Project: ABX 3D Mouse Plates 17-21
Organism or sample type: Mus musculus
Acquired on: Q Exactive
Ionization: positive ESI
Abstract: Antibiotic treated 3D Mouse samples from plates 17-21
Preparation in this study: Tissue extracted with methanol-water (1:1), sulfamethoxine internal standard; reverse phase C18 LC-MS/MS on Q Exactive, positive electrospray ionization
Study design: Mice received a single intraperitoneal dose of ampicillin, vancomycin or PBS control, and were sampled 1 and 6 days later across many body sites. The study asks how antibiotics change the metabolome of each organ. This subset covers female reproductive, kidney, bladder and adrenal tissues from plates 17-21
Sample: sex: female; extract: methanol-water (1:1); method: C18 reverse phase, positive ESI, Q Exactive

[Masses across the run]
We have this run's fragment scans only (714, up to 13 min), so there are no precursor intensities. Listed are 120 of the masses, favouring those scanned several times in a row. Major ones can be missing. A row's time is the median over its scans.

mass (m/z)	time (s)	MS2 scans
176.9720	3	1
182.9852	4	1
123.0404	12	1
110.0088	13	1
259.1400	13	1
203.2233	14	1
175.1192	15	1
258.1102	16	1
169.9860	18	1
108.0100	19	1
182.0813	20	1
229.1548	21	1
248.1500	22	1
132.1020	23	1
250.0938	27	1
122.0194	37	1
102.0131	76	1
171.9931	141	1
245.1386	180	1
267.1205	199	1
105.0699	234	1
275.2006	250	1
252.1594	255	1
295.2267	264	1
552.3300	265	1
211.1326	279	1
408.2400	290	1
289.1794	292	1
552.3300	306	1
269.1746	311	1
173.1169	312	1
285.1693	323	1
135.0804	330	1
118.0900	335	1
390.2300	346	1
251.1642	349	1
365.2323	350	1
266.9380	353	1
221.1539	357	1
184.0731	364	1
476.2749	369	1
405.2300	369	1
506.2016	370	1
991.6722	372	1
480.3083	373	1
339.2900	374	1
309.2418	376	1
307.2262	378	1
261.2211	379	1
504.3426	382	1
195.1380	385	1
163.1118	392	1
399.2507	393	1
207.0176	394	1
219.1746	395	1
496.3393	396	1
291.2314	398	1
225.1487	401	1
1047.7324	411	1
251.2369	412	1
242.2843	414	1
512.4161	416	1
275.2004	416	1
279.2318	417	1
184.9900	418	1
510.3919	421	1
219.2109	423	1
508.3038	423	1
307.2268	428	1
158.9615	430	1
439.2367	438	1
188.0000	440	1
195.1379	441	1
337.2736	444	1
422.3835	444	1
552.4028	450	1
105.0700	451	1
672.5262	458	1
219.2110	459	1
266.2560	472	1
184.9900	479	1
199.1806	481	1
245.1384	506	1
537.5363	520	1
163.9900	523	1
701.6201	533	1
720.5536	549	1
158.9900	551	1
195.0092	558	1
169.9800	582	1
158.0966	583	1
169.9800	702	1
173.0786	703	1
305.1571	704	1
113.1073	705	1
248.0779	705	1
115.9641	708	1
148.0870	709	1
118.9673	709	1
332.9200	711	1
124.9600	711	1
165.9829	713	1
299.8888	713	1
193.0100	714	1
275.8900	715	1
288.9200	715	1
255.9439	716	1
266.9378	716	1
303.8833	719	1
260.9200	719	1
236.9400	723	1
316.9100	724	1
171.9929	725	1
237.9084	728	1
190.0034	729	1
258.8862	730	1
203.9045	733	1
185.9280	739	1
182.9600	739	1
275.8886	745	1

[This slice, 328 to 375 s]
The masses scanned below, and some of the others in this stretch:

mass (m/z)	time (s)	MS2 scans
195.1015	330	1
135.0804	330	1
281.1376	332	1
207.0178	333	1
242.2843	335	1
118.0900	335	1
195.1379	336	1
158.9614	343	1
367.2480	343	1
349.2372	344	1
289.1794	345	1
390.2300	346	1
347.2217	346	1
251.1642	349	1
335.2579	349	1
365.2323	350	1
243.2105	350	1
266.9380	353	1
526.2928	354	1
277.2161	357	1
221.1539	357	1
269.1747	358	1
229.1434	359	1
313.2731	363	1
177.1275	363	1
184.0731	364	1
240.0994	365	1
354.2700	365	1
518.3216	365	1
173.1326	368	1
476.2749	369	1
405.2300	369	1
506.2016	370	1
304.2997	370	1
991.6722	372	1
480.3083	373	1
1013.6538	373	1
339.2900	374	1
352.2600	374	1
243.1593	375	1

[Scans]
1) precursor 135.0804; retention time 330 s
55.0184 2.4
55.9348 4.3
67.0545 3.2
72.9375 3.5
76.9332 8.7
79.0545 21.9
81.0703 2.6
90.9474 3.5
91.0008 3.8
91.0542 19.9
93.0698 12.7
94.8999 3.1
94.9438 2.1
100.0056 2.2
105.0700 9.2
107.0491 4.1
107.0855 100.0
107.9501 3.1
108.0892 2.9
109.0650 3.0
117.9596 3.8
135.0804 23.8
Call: The ion is C9H11O+. (p = 1.00).
Fragment ions:
- 135.0804 = precursor
- 107.0855 = C8H11+ loss of CO
- 107.0491 = C7H7O+ loss of C2H4
- 105.0700 = C8H9+ loss of CH2O
- 93.0698 = C7H9+ loss of C2H2O
- 91.0542 = C7H7+ loss of C2H4O
- 79.0545 = C6H7+ loss of C3H4O

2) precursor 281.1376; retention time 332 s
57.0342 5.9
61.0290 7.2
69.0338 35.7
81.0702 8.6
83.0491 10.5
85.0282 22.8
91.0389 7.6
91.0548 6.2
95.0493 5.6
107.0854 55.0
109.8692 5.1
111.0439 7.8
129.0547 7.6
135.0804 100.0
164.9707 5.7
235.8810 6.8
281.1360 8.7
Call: The ion is C15H21O5+. (p = 1.00).
Structure candidates for C15H22O6 [M+H-H2O]+, most likely first:
- Cc1ccc(C2OC(CO)C(O)C(C(O)CO)O2)cc1C: 0.27
- Cc1ccc(C2OCC(O)C(C(O)C(O)CO)O2)cc1C: 0.09
- Cc1ccc(C2OCC(O)C(C(O)C(O)CO)O2)c(C)c1: 0.07
- none of these: 0.57
Fragment ions:
- 281.1360 = precursor
- 135.0804 = C9H11O+ loss of C6H10O4
- 129.0547 = C6H9O3+ loss of C9H12O2
- 111.0439 = C6H7O2+ loss of C9H14O3
- 107.0854 = C8H11+ loss of C7H10O5
- 95.0493 = C6H7O+ loss of C9H14O4
- 91.0548 = C7H7+ loss of C8H14O5
- 91.0389 = C3H7O3+ loss of C12H14O2
- 85.0282 = C4H5O2+ loss of C11H16O3
- 83.0491 = C5H7O+ loss of C10H14O4
- 81.0702 = C6H9+
- 69.0338 = C4H5O+
- 61.0290 = C2H5O2+
- 57.0342 = C3H5O+

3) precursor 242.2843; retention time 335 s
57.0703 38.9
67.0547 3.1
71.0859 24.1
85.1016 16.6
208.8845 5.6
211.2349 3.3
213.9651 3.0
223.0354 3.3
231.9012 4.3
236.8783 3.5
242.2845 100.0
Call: The ion is C16H36N+. (p = 1.00). Likely class: Organonitrogen compounds.
Fragment ions:
- 242.2845 = precursor
- 85.1016 = C6H13+ loss of C10H23N
- 71.0859 = C5H11+ loss of C11H25N
- 57.0703 = C4H9+ loss of C12H27N

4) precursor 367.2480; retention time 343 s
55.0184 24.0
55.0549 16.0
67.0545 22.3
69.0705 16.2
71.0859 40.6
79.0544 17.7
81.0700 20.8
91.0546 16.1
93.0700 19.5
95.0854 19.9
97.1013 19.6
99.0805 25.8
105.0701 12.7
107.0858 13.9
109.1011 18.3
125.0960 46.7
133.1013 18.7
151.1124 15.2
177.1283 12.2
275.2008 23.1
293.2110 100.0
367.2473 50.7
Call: The ion is C21H35O5+. (p = 0.96).
Fragment ions:
- 367.2473 = precursor
- 293.2110 = C18H29O3+ loss of C3H6O2
- 275.2008 = C18H27O2+ loss of C3H8O3
- 177.1283 = C12H17O+ loss of C9H18O4
- 151.1124 = C10H15O+
- 133.1013 = C10H13+
- 125.0960 = C8H13O+
- 109.1011 = C8H13+
- 107.0858 = C8H11+
- 105.0701 = C8H9+
- 99.0805 = C6H11O+
- 97.1013 = C7H13+
- 95.0854 = C7H11+
- 93.0700 = C7H9+
- 91.0546 = C7H7+
- 81.0700 = C6H9+
- 79.0544 = C6H7+
- 71.0859 = C5H11+
- 69.0705 = C5H9+
- 67.0545 = C5H7+
- 55.0549 = C4H7+
- 55.0184 = C3H3O+

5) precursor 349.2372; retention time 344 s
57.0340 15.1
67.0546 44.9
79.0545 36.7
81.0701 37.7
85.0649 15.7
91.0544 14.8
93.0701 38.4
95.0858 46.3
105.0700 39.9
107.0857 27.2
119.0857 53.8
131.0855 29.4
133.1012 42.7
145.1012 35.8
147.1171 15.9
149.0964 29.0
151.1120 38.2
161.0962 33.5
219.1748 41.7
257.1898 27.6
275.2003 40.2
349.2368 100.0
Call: The ion is C21H33O4+. (p = 0.99).
Fragment ions:
- 349.2368 = precursor
- 275.2003 = C18H27O2+ loss of C3H6O2
- 257.1898 = C18H25O+ loss of C3H8O3
- 219.1748 = C15H23O+ loss of C6H10O3
- 161.0962 = C11H13O+ loss of C10H20O3
- 151.1120 = C10H15O+ loss of C11H18O3
- 149.0964 = C10H13O+
- 147.1171 = C11H15+
- 145.1012 = C11H13+
- 133.1012 = C10H13+
- 131.0855 = C10H11+
- 119.0857 = C9H11+
- 107.0857 = C8H11+
- 105.0700 = C8H9+
- 95.0858 = C7H11+
- 93.0701 = C7H9+
- 91.0544 = C7H7+
- 85.0649 = C5H9O+
- 81.0701 = C6H9+
- 79.0545 = C6H7+
- 67.0546 = C5H7+
- 57.0340 = C3H5O+

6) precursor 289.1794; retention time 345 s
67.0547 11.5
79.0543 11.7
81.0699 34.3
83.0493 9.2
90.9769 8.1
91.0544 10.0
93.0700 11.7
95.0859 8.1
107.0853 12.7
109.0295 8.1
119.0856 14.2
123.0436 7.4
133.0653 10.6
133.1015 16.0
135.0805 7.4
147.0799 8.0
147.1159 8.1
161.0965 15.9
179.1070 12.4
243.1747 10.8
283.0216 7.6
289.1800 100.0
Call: The ion is C18H25O3+. (p = 0.99).
Fragment ions:
- 289.1800 = precursor
- 243.1747 = C17H23O+ loss of CH2O2
- 179.1070 = C11H15O2+ loss of C7H10O
- 161.0965 = C11H13O+ loss of C7H12O2
- 147.0799 = C10H11O+ loss of C8H14O2
- 135.0805 = C9H11O+ loss of C9H14O2
- 133.1015 = C10H13+ loss of C8H12O3
- 133.0653 = C9H9O+ loss of C9H16O2
- 123.0436 = C7H7O2+ loss of C11H18O
- 119.0856 = C9H11+ loss of C9H14O3
- 109.0295 = C6H5O2+ loss of C12H20O
- 107.0853 = C8H11+ loss of C10H14O3
- 95.0859 = C7H11+ loss of C11H14O3
- 93.0700 = C7H9+ loss of C11H16O3
- 91.0544 = C7H7+ loss of C11H18O3
- 83.0493 = C5H7O+
- 81.0699 = C6H9+
- 79.0543 = C6H7+
- 67.0547 = C5H7+

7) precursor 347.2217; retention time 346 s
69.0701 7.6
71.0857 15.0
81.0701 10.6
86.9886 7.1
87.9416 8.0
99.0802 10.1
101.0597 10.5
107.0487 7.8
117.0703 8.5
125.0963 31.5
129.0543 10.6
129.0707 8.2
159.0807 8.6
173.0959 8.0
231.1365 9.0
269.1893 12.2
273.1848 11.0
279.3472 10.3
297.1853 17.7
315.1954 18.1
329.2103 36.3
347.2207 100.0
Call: The ion is C21H31O4+. (p = 1.00).
Fragment ions:
- 347.2207 = precursor
- 329.2103 = C21H29O3+ loss of H2O
- 315.1954 = C20H27O3+ loss of CH4O
- 297.1853 = C20H25O2+
- 273.1848 = C18H25O2+ loss of C3H6O2
- 269.1893 = C19H25O+ loss of C2H6O3
- 173.0959 = C12H13O+ loss of C9H18O3
- 159.0807 = C11H11O+ loss of C10H20O3
- 129.0707 = C10H9+
- 129.0543 = C6H9O3+
- 125.0963 = C8H13O+
- 117.0703 = C9H9+
- 107.0487 = C7H7O+
- 101.0597 = C5H9O2+
- 99.0802 = C6H11O+
- 81.0701 = C6H9+
- 71.0857 = C5H11+
- 69.0701 = C5H9+

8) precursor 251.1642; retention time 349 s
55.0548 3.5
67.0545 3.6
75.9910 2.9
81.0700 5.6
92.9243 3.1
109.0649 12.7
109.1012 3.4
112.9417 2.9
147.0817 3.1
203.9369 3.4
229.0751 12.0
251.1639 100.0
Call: The ion is C15H23O3+. (p = 0.95).
Structure candidates for C15H22O3 [M+H]+, most likely first:
- C=C1CCC(=O)CC1C(C)C(=O)C(O)C=C(C)C: 0.16
- CC1=CC(=O)C(C(C)C(=O)C=CC(C)(C)O)CC1: 0.04
- none of these: 0.80
Fragment ions:
- 251.1639 = precursor
- 109.1012 = C8H13+ loss of C7H10O3
- 109.0649 = C7H9O+ loss of C8H14O2
- 81.0700 = C6H9+ loss of C9H14O3
- 67.0545 = C5H7+ loss of C10H16O3
- 55.0548 = C4H7+ loss of C11H16O3

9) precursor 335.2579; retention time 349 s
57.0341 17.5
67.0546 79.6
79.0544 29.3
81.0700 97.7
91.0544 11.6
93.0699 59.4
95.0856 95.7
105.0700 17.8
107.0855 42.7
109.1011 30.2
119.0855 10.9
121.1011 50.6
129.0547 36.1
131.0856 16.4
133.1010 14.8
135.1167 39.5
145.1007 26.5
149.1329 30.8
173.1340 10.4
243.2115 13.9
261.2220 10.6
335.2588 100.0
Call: The ion is C21H35O3+. (p = 1.00).
Fragment ions:
- 335.2588 = precursor
- 261.2220 = C18H29O+ loss of C3H6O2
- 243.2115 = C18H27+ loss of C3H8O3
- 149.1329 = C11H17+ loss of C10H18O3
- 145.1007 = C11H13+ loss of C10H22O3
- 135.1167 = C10H15+
- 133.1010 = C10H13+
- 131.0856 = C10H11+
- 129.0547 = C6H9O3+
- 121.1011 = C9H13+
- 119.0855 = C9H11+
- 109.1011 = C8H13+
- 107.0855 = C8H11+
- 105.0700 = C8H9+
- 95.0856 = C7H11+
- 93.0699 = C7H9+
- 91.0544 = C7H7+
- 81.0700 = C6H9+
- 79.0544 = C6H7+
- 67.0546 = C5H7+
- 57.0341 = C3H5O+

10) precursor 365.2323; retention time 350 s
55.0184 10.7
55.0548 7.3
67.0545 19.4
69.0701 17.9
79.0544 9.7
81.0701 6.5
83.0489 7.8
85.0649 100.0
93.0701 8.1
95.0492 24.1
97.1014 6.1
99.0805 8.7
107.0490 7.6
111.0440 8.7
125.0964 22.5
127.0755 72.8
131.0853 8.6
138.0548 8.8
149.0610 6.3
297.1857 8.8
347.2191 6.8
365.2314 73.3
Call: Ion formula probably C21H33O5+. (p = 0.88).
Fragment ions:
- 365.2314 = precursor
- 297.1857 = C20H25O2+
- 131.0853 = C10H11+
- 127.0755 = C7H11O2+
- 125.0964 = C8H13O+
- 111.0440 = C6H7O2+
- 107.0490 = C7H7O+
- 99.0805 = C6H11O+
- 97.1014 = C7H13+
- 95.0492 = C6H7O+
- 93.0701 = C7H9+
- 85.0649 = C5H9O+
- 83.0489 = C5H7O+
- 81.0701 = C6H9+
- 79.0544 = C6H7+
- 69.0701 = C5H9+
- 67.0545 = C5H7+
- 55.0548 = C4H7+
- 55.0184 = C3H3O+

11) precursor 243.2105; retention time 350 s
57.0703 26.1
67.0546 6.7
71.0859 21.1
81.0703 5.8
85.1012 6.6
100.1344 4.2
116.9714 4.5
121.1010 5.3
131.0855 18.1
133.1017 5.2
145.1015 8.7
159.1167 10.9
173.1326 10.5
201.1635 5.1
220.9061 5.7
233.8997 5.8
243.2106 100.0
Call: The ion is C18H27+. (p = 0.97).
Fragment ions:
- 243.2106 = precursor
- 201.1635 = C15H21+ loss of C3H6
- 173.1326 = C13H17+ loss of C5H10
- 159.1167 = C12H15+ loss of C6H12
- 145.1015 = C11H13+ loss of C7H14
- 133.1017 = C10H13+ loss of C8H14
- 131.0855 = C10H11+ loss of C8H16
- 121.1010 = C9H13+ loss of C9H14
- 85.1012 = C6H13+ loss of C12H14
- 81.0703 = C6H9+ loss of C12H18
- 71.0859 = C5H11+ loss of C13H16
- 67.0546 = C5H7+ loss of C13H20
- 57.0703 = C4H9+ loss of C14H18

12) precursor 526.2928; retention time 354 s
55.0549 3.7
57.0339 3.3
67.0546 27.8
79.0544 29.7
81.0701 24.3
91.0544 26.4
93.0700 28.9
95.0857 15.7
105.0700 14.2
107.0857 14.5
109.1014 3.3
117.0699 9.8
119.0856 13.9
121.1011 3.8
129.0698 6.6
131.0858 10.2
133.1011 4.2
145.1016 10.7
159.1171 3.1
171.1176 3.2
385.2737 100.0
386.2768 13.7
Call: LPE 22:6, C27H44NO7P, [M+H]+; lysophosphatidylethanolamine by its class-specific fragments.
Fragment ions:
- 385.2737 = C25H37O3+ loss of C2H8NO4P
- 145.1016 = C11H13+
- 133.1011 = C10H13+
- 131.0858 = C10H11+
- 129.0698 = C10H9+
- 119.0856 = C9H11+
- 117.0699 = C9H9+
- 107.0857 = C8H11+
- 105.0700 = C8H9+
- 95.0857 = C7H11+
- 93.0700 = C7H9+
- 91.0544 = C7H7+
- 81.0701 = C6H9+
- 79.0544 = C6H7+
- 67.0546 = C5H7+

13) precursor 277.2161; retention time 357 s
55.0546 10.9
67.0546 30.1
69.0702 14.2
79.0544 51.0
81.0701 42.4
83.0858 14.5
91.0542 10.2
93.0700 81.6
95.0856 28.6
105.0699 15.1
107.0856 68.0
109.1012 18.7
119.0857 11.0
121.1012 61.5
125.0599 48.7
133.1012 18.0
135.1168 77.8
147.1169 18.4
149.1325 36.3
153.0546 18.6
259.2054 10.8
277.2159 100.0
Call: The ion is C18H29O2+. (p = 1.00).
Fragment ions:
- 277.2159 = precursor
- 259.2054 = C18H27O+ loss of H2O
- 149.1325 = C11H17+ loss of C7H12O2
- 147.1169 = C11H15+ loss of C7H14O2
- 135.1168 = C10H15+ loss of C8H14O2
- 133.1012 = C10H13+ loss of C8H16O2
- 125.0599 = C7H9O2+ loss of C11H20
- 121.1012 = C9H13+ loss of C9H16O2
- 119.0857 = C9H11+ loss of C9H18O2
- 109.1012 = C8H13+ loss of C10H16O2
- 107.0856 = C8H11+ loss of C10H18O2
- 105.0699 = C8H9+ loss of C10H20O2
- 95.0856 = C7H11+ loss of C11H18O2
- 93.0700 = C7H9+ loss of C11H20O2
- 91.0542 = C7H7+ loss of C11H22O2
- 83.0858 = C6H11+ loss of C12H18O2
- 81.0701 = C6H9+ loss of C12H20O2
- 79.0544 = C6H7+ loss of C12H22O2
- 69.0702 = C5H9+
- 67.0546 = C5H7+
- 55.0546 = C4H7+

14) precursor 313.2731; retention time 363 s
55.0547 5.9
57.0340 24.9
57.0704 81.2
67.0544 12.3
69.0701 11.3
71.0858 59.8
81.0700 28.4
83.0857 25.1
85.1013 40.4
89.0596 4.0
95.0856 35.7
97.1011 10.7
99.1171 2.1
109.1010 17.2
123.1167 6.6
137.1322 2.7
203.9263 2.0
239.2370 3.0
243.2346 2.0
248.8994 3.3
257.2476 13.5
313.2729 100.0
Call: The ion is C19H37O3+. May be an in-source fragment. (p = 1.00).
Fragment ions:
- 313.2729 = precursor
- 257.2476 = C16H33O2+ loss of C3H4O
- 123.1167 = C9H15+ loss of C10H22O3
- 109.1010 = C8H13+
- 97.1011 = C7H13+
- 95.0856 = C7H11+
- 85.1013 = C6H13+
- 83.0857 = C6H11+
- 81.0700 = C6H9+
- 71.0858 = C5H11+
- 69.0701 = C5H9+
- 67.0544 = C5H7+
- 57.0704 = C4H9+
- 57.0340 = C3H5O+
- 55.0547 = C4H7+

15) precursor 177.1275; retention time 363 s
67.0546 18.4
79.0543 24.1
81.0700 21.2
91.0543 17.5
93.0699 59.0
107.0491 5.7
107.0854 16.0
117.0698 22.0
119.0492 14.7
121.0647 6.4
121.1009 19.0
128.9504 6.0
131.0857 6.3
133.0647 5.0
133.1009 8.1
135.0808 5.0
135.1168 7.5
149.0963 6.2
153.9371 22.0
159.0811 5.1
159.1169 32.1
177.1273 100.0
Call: The ion is C12H17O+. (p = 1.00).
Fragment ions:
- 177.1273 = precursor
- 159.1169 = C12H15+ loss of H2O
- 149.0963 = C10H13O+ loss of C2H4
- 135.1168 = C10H15+ loss of C2H2O
- 135.0808 = C9H11O+ loss of C3H6
- 133.1009 = C10H13+ loss of C2H4O
- 133.0647 = C9H9O+ loss of C3H8
- 131.0857 = C10H11+ loss of C2H6O
- 121.1009 = C9H13+ loss of C3H4O
- 121.0647 = C8H9O+ loss of C4H8
- 119.0492 = C8H7O+ loss of C4H10
- 117.0698 = C9H9+ loss of C3H8O
- 107.0854 = C8H11+ loss of C4H6O
- 107.0491 = C7H7O+ loss of C5H10
- 93.0699 = C7H9+ loss of C5H8O
- 91.0543 = C7H7+ loss of C5H10O
- 81.0700 = C6H9+ loss of C6H8O
- 79.0543 = C6H7+ loss of C6H10O
- 67.0546 = C5H7+ loss of C7H10O

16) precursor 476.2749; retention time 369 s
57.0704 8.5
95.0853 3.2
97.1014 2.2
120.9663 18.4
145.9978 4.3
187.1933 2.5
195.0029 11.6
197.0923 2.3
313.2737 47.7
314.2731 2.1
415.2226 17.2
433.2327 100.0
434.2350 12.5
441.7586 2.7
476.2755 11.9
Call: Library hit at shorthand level: LPE 16:0 | C21H44NO7P | [M+Na]+.
Fragment ions:
- 476.2755 = precursor
- 433.2327 = C19H39NaO7P+ loss of C2H5N
- 415.2226 = C19H37NaO6P+ loss of C2H7NO
- 313.2737 = C19H37O3+ loss of C2H7NNaO4P
- 195.0029 = C3H9NaO6P+
- 145.9978 = C2H6NNaO3P+
- 95.0853 = C7H11+

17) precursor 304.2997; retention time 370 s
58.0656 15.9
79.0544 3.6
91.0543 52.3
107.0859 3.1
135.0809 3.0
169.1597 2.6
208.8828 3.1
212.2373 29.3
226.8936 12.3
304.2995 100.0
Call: [M]+ of C21H38N: Benzododecinium, CCCCCCCCCCCC[N+](C)(C)Cc1ccccc1, or an isomer much like it. (p = 0.94). Likely class: Benzene and substituted derivatives.
Fragment ions:
- 304.2995 = precursor
- 212.2373 = C14H30N+ loss of C7H8
- 107.0859 = C8H11+ loss of C13H27N
- 91.0543 = C7H7+
- 79.0544 = C6H7+
- 58.0656 = C3H8N+

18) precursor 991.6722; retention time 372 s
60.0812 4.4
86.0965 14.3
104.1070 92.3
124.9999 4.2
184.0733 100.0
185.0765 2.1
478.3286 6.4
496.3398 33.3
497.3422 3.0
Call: The ion is C48H101N2O14P2+. (p = 0.98).
Fragment ions:
- 496.3398 = C24H51NO7P+
- 478.3286 = C24H49NO6P+
- 184.0733 = C5H15NO4P+
- 124.9999 = C2H6O4P+
- 104.1070 = C5H14NO+
- 86.0965 = C5H12N+
- 60.0812 = C3H10N+

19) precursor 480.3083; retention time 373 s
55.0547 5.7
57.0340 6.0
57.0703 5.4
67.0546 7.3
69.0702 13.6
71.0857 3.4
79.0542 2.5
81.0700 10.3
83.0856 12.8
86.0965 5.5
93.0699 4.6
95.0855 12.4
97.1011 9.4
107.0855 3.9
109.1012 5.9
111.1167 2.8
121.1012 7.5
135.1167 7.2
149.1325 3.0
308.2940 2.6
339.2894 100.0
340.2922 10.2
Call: Level 3: LPE 18:1 | C23H46NO7P | [M+H]+. Double-bond position and branching are not determined.
Fragment ions:
- 339.2894 = C21H39O3+ loss of C2H8NO4P
- 135.1167 = C10H15+
- 121.1012 = C9H13+
- 109.1012 = C8H13+
- 97.1011 = C7H13+
- 95.0855 = C7H11+
- 93.0699 = C7H9+
- 83.0856 = C6H11+
- 81.0700 = C6H9+
- 69.0702 = C5H9+
- 67.0546 = C5H7+
- 57.0703 = C4H9+
- 57.0340 = C3H5O+
- 55.0547 = C4H7+

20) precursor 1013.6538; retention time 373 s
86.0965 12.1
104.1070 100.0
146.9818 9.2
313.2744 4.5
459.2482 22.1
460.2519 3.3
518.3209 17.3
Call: The ion is C48H100N2NaO14P2+. (p = 0.99).
Fragment ions:
- 146.9818 = C2H5NaO4P+
- 104.1070 = C5H14NO+
- 86.0965 = C5H12N+

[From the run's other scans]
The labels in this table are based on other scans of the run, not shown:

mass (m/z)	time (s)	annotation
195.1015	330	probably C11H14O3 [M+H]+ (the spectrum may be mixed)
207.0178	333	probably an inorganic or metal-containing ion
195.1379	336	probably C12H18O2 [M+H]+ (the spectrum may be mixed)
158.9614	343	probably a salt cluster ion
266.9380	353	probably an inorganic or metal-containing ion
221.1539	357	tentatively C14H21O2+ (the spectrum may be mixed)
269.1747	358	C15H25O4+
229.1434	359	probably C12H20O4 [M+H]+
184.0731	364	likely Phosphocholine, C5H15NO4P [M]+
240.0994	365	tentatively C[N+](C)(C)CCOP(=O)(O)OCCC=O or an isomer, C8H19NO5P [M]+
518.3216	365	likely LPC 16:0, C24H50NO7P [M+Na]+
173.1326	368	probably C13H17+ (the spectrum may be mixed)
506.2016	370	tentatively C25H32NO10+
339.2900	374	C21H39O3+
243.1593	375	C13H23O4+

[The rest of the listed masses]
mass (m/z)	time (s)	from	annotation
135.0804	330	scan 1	C9H11O+
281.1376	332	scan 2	C15H21O5+
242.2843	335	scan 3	C16H36N+
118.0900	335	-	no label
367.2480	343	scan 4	C21H35O5+
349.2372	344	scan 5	C21H33O4+
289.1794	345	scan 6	C18H25O3+
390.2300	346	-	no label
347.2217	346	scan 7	C21H31O4+
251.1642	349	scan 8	C15H23O3+
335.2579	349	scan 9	C21H35O3+
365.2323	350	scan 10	tentatively C21H33O5+
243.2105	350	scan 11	C18H27+
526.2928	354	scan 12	LPE 22:6, C27H44NO7P [M+H]+
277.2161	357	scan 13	C18H29O2+
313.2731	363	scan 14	C19H37O3+
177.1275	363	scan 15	C12H17O+
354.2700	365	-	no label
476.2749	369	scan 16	putatively LPE 16:0, C21H44NO7P [M+Na]+
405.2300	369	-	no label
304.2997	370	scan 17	Benzododecinium or an isomer, C21H38N [M]+, usually a lab contaminant
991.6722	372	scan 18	C48H101N2O14P2+
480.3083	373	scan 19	LPE 18:1, C23H46NO7P [M+H]+
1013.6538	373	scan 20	C48H100N2NaO14P2+
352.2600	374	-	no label